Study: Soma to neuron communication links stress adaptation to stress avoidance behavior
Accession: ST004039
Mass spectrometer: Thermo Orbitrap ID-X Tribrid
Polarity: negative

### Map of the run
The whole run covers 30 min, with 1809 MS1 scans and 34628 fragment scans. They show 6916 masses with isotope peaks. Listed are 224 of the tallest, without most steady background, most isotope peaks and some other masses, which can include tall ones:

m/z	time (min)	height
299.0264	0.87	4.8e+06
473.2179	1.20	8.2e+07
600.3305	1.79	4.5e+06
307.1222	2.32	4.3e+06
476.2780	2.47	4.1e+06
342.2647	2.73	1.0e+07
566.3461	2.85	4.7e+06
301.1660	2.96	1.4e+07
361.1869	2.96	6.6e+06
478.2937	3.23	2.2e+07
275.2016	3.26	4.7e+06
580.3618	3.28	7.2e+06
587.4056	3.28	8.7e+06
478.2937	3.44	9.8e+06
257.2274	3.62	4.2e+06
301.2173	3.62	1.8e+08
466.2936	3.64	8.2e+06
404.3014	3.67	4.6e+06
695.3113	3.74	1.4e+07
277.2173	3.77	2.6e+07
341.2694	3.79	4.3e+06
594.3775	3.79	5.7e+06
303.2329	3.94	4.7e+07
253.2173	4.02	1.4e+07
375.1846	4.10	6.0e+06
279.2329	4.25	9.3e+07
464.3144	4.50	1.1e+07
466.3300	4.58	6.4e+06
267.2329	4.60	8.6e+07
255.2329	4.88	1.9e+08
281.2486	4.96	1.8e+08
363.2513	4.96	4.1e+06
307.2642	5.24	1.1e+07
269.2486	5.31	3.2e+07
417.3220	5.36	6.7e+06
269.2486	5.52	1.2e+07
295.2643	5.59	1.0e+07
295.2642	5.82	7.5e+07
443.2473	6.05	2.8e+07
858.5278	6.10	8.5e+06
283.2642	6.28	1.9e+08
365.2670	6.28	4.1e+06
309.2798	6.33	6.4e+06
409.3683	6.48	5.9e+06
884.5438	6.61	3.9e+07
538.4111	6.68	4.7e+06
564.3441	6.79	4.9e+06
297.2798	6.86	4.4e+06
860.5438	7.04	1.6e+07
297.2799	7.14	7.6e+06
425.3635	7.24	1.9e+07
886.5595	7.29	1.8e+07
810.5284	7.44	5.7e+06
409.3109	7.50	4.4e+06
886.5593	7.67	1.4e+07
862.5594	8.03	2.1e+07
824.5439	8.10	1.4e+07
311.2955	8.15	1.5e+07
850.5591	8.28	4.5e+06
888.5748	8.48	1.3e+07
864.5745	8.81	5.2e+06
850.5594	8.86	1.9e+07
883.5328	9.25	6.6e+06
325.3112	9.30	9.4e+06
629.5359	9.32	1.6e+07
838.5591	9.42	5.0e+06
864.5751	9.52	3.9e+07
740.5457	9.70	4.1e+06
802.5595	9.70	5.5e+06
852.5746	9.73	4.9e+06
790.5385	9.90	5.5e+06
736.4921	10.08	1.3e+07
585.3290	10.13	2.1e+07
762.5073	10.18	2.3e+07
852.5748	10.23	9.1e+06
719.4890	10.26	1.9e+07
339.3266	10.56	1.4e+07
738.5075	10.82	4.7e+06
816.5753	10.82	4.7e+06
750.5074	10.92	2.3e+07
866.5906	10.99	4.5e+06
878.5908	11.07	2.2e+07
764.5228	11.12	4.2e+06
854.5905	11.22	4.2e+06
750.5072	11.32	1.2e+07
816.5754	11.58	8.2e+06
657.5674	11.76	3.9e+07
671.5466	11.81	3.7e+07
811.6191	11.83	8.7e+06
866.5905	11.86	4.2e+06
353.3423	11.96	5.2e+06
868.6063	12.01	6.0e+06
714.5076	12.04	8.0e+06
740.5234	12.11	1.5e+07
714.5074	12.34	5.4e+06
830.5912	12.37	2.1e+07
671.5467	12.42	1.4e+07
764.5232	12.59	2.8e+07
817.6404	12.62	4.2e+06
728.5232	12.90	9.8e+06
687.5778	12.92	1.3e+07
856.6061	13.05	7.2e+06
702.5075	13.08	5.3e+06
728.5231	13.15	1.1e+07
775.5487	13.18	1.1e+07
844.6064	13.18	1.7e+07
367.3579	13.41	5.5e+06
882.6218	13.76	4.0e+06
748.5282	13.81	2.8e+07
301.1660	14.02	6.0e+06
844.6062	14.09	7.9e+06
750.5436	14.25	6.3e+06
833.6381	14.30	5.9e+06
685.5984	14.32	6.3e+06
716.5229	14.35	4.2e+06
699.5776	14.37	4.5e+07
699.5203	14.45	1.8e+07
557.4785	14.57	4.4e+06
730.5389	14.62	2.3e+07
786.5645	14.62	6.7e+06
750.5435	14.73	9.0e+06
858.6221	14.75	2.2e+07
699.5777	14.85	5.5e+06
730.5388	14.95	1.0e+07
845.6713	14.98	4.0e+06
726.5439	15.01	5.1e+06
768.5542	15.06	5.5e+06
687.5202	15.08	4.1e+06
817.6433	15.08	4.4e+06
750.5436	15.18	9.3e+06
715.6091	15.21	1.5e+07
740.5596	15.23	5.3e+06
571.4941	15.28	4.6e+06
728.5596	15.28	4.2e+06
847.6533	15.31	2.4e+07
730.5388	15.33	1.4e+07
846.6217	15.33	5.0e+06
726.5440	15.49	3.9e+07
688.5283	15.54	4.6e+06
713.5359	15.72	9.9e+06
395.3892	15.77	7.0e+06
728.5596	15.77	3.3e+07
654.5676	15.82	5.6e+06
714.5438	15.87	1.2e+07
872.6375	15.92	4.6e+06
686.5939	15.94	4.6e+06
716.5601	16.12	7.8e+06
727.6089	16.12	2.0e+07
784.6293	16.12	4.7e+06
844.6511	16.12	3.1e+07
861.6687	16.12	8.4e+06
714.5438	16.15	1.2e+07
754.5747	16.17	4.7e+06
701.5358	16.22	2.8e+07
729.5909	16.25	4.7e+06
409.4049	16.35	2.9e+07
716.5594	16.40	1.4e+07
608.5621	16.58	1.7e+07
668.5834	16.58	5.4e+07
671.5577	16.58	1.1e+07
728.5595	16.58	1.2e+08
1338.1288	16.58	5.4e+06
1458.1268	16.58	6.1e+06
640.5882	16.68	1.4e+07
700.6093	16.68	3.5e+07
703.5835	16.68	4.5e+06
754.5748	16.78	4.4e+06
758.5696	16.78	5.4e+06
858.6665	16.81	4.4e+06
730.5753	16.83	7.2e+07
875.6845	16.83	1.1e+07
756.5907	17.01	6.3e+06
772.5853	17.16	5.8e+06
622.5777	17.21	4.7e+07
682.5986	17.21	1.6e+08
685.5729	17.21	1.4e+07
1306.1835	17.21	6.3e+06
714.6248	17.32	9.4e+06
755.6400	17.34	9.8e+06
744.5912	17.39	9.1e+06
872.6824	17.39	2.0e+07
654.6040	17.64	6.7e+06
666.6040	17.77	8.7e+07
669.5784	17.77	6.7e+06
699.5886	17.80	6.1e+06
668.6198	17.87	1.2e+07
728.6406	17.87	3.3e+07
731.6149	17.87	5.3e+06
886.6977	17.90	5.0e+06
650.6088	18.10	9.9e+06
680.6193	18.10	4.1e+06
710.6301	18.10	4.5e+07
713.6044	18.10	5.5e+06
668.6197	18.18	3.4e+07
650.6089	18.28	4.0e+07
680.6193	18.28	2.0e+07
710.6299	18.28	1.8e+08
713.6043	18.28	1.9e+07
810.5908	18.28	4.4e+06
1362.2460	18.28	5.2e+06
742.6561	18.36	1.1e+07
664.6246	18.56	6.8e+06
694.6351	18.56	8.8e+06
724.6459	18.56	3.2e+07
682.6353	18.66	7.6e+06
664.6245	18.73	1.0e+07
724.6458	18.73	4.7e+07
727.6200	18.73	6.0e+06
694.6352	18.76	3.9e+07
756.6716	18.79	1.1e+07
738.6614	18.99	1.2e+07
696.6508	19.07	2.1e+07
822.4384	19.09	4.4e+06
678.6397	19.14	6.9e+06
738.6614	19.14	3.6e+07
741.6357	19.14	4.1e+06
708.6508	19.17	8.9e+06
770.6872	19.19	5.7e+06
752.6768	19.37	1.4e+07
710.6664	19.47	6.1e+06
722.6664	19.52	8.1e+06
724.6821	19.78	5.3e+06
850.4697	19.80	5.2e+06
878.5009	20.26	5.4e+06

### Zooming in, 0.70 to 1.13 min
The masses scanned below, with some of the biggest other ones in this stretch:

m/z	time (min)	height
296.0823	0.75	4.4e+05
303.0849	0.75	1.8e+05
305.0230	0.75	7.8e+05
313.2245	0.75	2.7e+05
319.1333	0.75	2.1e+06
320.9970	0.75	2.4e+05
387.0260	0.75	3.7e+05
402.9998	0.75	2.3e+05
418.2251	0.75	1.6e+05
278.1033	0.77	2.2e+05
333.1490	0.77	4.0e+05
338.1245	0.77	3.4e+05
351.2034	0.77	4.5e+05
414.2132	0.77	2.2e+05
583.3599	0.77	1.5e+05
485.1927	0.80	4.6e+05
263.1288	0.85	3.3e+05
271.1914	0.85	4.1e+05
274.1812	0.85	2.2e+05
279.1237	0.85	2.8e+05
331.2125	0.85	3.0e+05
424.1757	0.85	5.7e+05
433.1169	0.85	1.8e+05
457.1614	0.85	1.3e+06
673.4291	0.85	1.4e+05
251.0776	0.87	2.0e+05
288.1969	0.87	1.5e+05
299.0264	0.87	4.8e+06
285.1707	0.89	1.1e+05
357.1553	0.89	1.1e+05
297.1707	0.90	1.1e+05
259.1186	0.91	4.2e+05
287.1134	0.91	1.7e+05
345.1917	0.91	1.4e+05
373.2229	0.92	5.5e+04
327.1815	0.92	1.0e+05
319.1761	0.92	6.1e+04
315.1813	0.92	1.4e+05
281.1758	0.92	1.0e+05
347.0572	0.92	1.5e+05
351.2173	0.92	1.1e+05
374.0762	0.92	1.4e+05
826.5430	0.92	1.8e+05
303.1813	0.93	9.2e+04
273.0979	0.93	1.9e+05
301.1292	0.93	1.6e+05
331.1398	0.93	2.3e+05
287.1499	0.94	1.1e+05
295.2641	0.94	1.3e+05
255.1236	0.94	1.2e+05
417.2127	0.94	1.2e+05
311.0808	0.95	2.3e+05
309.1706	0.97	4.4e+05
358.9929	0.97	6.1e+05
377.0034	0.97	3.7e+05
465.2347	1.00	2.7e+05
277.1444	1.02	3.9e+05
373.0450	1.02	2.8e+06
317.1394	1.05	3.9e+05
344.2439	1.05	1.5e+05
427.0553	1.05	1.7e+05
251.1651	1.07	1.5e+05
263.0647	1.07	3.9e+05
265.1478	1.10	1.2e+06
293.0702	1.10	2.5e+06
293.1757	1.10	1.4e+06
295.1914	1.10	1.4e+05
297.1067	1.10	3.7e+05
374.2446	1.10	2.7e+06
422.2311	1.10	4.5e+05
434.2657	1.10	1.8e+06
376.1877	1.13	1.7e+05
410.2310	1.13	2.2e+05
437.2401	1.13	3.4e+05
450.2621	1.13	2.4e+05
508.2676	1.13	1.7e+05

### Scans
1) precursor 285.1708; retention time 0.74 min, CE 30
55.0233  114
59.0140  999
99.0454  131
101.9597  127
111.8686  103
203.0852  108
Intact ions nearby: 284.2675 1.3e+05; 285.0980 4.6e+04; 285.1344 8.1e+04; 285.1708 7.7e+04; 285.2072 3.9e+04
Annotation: Best ion formula, uncertain: C15H25O5-. (p = 0.65) The spectrum may be mixed.
Fragment ions:
- 59.0140 C2H3O2-
- 99.0454 C5H7O2-

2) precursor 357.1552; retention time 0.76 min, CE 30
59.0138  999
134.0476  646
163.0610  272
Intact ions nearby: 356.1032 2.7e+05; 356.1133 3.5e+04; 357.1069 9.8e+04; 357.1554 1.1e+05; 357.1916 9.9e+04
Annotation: Best ion formula, uncertain: C17H25O8-. (p = 0.64) The spectrum may be mixed.
Fragment ions:
- 59.0138 C2H3O2-
- 163.0610 C6H11O5-

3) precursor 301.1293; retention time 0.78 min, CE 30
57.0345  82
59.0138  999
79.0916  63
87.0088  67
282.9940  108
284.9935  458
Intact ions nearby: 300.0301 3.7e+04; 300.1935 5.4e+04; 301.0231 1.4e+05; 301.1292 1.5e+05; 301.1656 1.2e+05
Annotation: Best ion formula, uncertain: C14H21O7-. A better scan would help confirm this. (p = 0.84) The spectrum may be mixed.
Fragment ions:
- 57.0345 C3H5O-
- 59.0138 C2H3O2-
- 87.0088 C3H3O3-

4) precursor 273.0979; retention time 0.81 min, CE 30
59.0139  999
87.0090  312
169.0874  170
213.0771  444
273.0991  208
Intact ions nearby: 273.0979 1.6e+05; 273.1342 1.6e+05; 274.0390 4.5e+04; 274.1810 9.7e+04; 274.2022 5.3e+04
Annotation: Composition C12H17O7-; not identified further. (p = 0.99).
Fragment ions:
- 59.0139 C2H3O2-
- 87.0090 C3H3O3-
- 169.0874 C9H13O3-
- 213.0771 C10H13O5-
- 273.0991 precursor

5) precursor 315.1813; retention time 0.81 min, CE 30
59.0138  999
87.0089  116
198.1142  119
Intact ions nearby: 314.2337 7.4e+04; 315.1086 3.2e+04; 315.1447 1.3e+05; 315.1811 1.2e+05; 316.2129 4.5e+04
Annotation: Composition C16H27O6-; not identified further. (p = 0.92).
Fragment ions:
- 59.0138 C2H3O2-
- 87.0089 C3H3O3-

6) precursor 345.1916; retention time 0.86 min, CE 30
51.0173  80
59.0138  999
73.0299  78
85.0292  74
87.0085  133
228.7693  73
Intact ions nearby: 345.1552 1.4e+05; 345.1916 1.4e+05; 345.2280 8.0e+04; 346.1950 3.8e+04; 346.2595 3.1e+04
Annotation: Composition C17H29O7-; not identified further. (p = 0.93).
Fragment ions:
- 59.0138 C2H3O2-
- 73.0299 C3H5O2-
- 85.0292 C4H5O2-
- 87.0085 C3H3O3-

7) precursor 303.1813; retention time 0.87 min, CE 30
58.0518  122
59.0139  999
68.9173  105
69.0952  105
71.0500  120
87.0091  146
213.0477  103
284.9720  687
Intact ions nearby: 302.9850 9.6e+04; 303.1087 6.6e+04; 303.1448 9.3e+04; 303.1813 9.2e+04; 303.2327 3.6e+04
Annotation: Best ion formula, uncertain: C15H27O6-. A better scan would help confirm this. (p = 0.73) The spectrum may be mixed.
Fragment ions:
- 59.0139 C2H3O2-
- 71.0500 C4H7O-
- 87.0091 C3H3O3-

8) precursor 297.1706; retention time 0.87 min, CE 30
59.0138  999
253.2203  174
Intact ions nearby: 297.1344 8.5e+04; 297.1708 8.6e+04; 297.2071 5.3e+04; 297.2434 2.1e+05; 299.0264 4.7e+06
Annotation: Composition C16H25O5-; not identified further. A better scan would help confirm this. (p = 0.92) The spectrum may be mixed.
Fragment ions:
- 59.0138 C2H3O2-

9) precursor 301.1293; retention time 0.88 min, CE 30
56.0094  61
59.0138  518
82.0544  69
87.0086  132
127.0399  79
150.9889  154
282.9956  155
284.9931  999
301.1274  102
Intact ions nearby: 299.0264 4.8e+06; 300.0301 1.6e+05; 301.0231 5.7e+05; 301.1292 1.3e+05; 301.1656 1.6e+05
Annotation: Best ion formula, uncertain: C14H21O7-. A better scan would help confirm this. The spectrum may be mixed.

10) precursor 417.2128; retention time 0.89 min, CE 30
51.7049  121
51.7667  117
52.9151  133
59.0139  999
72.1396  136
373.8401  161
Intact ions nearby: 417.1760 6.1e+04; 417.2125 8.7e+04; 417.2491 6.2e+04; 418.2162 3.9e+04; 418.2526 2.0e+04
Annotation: Composition C20H33O9-; not identified further. A better scan would help confirm this. (p = 0.95) The spectrum may be mixed.
Fragment ions:
- 59.0139 C2H3O2-

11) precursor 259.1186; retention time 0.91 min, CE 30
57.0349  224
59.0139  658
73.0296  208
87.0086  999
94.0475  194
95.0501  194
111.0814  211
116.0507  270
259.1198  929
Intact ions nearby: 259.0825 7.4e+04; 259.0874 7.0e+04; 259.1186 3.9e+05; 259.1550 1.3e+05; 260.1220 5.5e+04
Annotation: Composition C12H19O6-; not identified further. (p = 1.00).
Fragment ions:
- 57.0349 C3H5O-
- 59.0139 C2H3O2-
- 73.0296 C3H5O2-
- 87.0086 C3H3O3-
- 95.0501 C6H7O-
- 111.0814 C7H11O-
- 259.1198 precursor

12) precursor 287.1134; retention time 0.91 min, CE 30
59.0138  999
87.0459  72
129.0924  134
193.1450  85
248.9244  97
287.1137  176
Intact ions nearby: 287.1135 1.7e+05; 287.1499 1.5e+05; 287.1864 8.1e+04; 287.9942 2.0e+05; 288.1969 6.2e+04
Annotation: Composition C13H19O7-; not identified further. (p = 0.93).
Fragment ions:
- 59.0138 C2H3O2-
- 87.0459 C4H7O2-
- 129.0924 C7H13O2-
- 287.1137 precursor

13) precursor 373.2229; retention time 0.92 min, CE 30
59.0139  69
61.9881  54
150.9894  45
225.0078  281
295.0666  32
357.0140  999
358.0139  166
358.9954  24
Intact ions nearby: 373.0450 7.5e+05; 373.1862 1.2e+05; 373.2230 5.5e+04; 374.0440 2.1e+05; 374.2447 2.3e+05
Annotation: Best ion formula, uncertain: C19H33O7-. This ion alone may not settle the call. Much of the strong signal is not assigned to this ion. The spectrum may be mixed.

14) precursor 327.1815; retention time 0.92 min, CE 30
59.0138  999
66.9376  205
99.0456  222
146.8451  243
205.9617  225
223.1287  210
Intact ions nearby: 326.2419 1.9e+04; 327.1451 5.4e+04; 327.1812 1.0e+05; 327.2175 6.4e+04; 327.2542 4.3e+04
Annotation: Composition C17H27O6-; not identified further. A better scan would help confirm this. (p = 0.91) The spectrum may be mixed.
Fragment ions:
- 59.0138 C2H3O2-
- 99.0456 C5H7O2-

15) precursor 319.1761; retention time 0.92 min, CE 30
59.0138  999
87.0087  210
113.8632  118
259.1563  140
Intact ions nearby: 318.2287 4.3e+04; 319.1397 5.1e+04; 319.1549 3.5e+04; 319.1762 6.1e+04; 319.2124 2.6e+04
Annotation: Composition C15H27O7-; not identified further. (p = 0.98).
Fragment ions:
- 59.0138 C2H3O2-
- 87.0087 C3H3O3-

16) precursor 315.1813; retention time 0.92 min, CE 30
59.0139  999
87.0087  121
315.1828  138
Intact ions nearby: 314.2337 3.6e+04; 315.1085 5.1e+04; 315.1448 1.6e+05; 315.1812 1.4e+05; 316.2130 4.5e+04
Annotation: Composition C16H27O6-; not identified further. (p = 0.99).
Fragment ions:
- 59.0139 C2H3O2-
- 87.0087 C3H3O3-
- 315.1828 precursor

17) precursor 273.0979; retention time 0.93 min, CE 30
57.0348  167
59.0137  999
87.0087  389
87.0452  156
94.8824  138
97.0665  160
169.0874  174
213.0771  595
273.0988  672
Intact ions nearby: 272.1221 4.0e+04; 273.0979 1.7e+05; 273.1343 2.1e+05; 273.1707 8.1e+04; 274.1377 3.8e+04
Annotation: Composition C12H17O7-; not identified further. (p = 0.99).
Fragment ions:
- 57.0348 C3H5O-
- 59.0137 C2H3O2-
- 87.0087 C3H3O3-
- 87.0452 C4H7O2-
- 97.0665 C6H9O-
- 169.0874 C9H13O3-
- 213.0771 C10H13O5-
- 273.0988 precursor

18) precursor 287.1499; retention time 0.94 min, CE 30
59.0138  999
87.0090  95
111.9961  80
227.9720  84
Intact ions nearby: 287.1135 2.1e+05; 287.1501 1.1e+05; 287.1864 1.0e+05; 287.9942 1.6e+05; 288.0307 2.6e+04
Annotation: Best ion formula, uncertain: C14H23O6-. (p = 0.62) The spectrum may be mixed.
Fragment ions:
- 59.0138 C2H3O2-
- 87.0090 C3H3O3-

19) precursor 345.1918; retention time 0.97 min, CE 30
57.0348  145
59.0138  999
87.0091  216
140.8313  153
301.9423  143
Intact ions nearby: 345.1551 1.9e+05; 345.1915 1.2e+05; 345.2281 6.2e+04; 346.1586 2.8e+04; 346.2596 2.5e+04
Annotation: Best ion formula, uncertain: C17H29O7-. (p = 0.72) The spectrum may be mixed.
Fragment ions:
- 57.0348 C3H5O-
- 59.0138 C2H3O2-
- 87.0091 C3H3O3-

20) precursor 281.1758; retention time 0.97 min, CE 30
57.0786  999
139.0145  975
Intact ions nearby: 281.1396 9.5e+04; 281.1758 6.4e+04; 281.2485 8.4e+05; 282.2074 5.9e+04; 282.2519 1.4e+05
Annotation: Best ion formula, uncertain: C16H25O4-. A better scan would help confirm this. The spectrum may be mixed.

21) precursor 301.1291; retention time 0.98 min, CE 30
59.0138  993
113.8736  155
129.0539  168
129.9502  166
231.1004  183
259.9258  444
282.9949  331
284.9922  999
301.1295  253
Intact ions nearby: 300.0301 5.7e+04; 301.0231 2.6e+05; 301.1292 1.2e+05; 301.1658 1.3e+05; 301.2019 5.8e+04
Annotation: Best ion formula, uncertain: C14H21O7-. A better scan would help confirm this. The spectrum may be mixed.

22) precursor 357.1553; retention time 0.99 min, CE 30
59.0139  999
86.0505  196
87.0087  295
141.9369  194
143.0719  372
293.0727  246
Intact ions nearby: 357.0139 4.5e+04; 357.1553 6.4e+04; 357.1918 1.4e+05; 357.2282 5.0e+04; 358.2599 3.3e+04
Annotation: Composition C17H25O8-; not identified further. (p = 0.96).
Fragment ions:
- 59.0139 C2H3O2-
- 87.0087 C3H3O3-
- 143.0719 C7H11O3-

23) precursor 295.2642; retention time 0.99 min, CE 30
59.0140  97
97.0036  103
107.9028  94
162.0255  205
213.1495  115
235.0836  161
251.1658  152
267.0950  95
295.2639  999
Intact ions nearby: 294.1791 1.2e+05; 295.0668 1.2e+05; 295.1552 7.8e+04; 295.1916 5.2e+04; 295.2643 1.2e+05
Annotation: Best ion formula, uncertain: C19H35O2-. A better scan would help confirm this. The spectrum may be mixed.

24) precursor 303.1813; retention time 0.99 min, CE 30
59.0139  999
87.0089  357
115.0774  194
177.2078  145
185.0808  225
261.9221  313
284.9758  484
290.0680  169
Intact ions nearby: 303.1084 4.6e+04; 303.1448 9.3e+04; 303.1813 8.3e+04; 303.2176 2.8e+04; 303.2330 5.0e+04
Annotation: Composition C15H27O6-; not identified further. A better scan would help confirm this. (p = 0.92) The spectrum may be mixed.
Fragment ions:
- 59.0139 C2H3O2-
- 87.0089 C3H3O3-
- 115.0774 C6H11O2-

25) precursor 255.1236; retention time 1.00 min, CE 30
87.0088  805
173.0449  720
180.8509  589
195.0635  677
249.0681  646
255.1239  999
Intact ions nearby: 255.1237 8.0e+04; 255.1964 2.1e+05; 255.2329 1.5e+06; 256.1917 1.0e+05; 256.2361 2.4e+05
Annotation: Best ion formula, uncertain: C13H19O5-. The spectrum may be mixed.

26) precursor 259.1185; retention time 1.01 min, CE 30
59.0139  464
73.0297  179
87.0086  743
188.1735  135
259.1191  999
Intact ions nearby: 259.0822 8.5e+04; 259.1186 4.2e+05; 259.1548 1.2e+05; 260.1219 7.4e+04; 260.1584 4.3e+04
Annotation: Composition C12H19O6-; not identified further. (p = 0.99).
Fragment ions:
- 59.0139 C2H3O2-
- 73.0297 C3H5O2-
- 87.0086 C3H3O3-
- 259.1191 precursor

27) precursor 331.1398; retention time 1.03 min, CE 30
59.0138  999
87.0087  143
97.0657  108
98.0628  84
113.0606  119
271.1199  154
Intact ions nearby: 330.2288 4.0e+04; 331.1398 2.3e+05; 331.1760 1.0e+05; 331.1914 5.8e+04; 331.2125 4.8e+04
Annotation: Composition C15H23O8-; not identified further. (p = 0.99).
Fragment ions:
- 59.0138 C2H3O2-
- 87.0087 C3H3O3-
- 97.0657 C6H9O-
- 113.0606 C6H9O2-

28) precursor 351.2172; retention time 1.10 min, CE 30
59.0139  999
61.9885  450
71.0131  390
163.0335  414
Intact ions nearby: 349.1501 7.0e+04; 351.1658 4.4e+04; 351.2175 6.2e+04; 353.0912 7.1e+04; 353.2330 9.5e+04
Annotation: Composition C20H31O5-; not identified further. (p = 0.98).
Fragment ions:
- 59.0139 C2H3O2-
- 71.0131 C3H3O2-

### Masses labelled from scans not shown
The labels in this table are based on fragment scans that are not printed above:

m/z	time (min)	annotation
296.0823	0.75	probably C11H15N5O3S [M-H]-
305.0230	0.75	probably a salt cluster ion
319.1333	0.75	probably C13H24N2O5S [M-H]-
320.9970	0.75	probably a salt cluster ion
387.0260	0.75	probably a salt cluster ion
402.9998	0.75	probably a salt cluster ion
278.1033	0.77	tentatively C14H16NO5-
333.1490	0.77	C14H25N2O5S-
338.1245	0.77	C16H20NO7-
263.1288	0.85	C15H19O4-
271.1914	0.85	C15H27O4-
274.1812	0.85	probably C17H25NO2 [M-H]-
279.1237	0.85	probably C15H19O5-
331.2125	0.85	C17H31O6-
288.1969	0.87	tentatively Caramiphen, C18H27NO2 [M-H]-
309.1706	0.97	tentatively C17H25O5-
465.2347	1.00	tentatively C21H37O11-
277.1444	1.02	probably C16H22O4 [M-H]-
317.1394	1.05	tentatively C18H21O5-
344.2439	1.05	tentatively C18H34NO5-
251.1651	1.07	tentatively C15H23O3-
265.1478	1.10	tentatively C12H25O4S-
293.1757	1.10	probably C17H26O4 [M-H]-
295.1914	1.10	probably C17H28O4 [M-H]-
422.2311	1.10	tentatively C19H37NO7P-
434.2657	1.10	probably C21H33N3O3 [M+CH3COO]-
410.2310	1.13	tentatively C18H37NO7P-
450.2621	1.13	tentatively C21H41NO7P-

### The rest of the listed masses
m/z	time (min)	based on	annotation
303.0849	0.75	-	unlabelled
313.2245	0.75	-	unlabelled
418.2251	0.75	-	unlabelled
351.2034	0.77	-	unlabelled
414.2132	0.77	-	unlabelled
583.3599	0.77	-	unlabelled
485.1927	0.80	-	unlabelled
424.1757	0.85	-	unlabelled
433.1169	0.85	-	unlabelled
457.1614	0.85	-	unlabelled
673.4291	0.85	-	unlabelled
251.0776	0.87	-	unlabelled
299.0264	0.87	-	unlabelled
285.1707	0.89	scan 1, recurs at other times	tentatively C15H25O5- (the spectrum may be mixed) (perhaps background, or a peak's tail)
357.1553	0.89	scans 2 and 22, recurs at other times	tentatively C17H25O8- (the spectrum may be mixed) (perhaps background, or a peak's tail)
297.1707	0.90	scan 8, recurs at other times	probably C16H25O5- (the spectrum may be mixed) (perhaps background, or a peak's tail)
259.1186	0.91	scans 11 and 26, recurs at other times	C12H19O6- (perhaps background, or a peak's tail)
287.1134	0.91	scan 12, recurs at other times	C13H19O7- (perhaps background, or a peak's tail)
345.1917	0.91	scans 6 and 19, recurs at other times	C17H29O7- (perhaps background, or a peak's tail)
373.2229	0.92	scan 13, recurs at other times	tentatively C19H33O7- (the spectrum may be mixed) (perhaps background, or a peak's tail)
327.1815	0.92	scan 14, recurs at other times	probably C17H27O6- (the spectrum may be mixed) (perhaps background, or a peak's tail)
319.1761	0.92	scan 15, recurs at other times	C15H27O7- (perhaps background, or a peak's tail)
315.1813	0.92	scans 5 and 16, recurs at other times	C16H27O6- (perhaps background, or a peak's tail)
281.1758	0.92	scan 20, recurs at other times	tentatively C16H25O4- (the spectrum may be mixed) (perhaps background, or a peak's tail)
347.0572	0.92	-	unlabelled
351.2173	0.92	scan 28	C20H31O5-
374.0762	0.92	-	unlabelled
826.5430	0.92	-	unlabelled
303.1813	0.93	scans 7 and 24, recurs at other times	tentatively C15H27O6- (the spectrum may be mixed) (perhaps background, or a peak's tail)
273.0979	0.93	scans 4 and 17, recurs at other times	C12H17O7- (perhaps background, or a peak's tail)
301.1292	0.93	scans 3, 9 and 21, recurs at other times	tentatively C14H21O7- (the spectrum may be mixed) (perhaps background, or a peak's tail)
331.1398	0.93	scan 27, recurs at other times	C15H23O8- (perhaps background, or a peak's tail)
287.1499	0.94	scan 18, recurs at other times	tentatively C14H23O6- (the spectrum may be mixed) (perhaps background, or a peak's tail)
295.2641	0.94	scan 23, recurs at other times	tentatively C19H35O2- (the spectrum may be mixed) (perhaps background, or a peak's tail)
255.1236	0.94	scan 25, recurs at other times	tentatively C13H19O5- (the spectrum may be mixed) (perhaps background, or a peak's tail)
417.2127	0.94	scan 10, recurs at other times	probably C20H33O9- (the spectrum may be mixed) (perhaps background, or a peak's tail)
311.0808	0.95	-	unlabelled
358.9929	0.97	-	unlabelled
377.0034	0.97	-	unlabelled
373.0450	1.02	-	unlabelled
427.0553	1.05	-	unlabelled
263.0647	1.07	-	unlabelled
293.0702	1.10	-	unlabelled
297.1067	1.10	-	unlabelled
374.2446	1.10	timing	probably [M-H]- of the molecule that gives 434.2657 (C21H33N3O3)
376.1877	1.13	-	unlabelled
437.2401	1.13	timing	probably [M+NO3]- of the molecule that gives 434.2657 (C21H33N3O3)
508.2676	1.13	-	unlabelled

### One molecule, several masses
- At 1.10 min, 3 masses probably come from one molecule, C21H33N3O3: 434.2657 [M+CH3COO]-, 374.2446 [M-H]- and 437.2401 [M+NO3]-.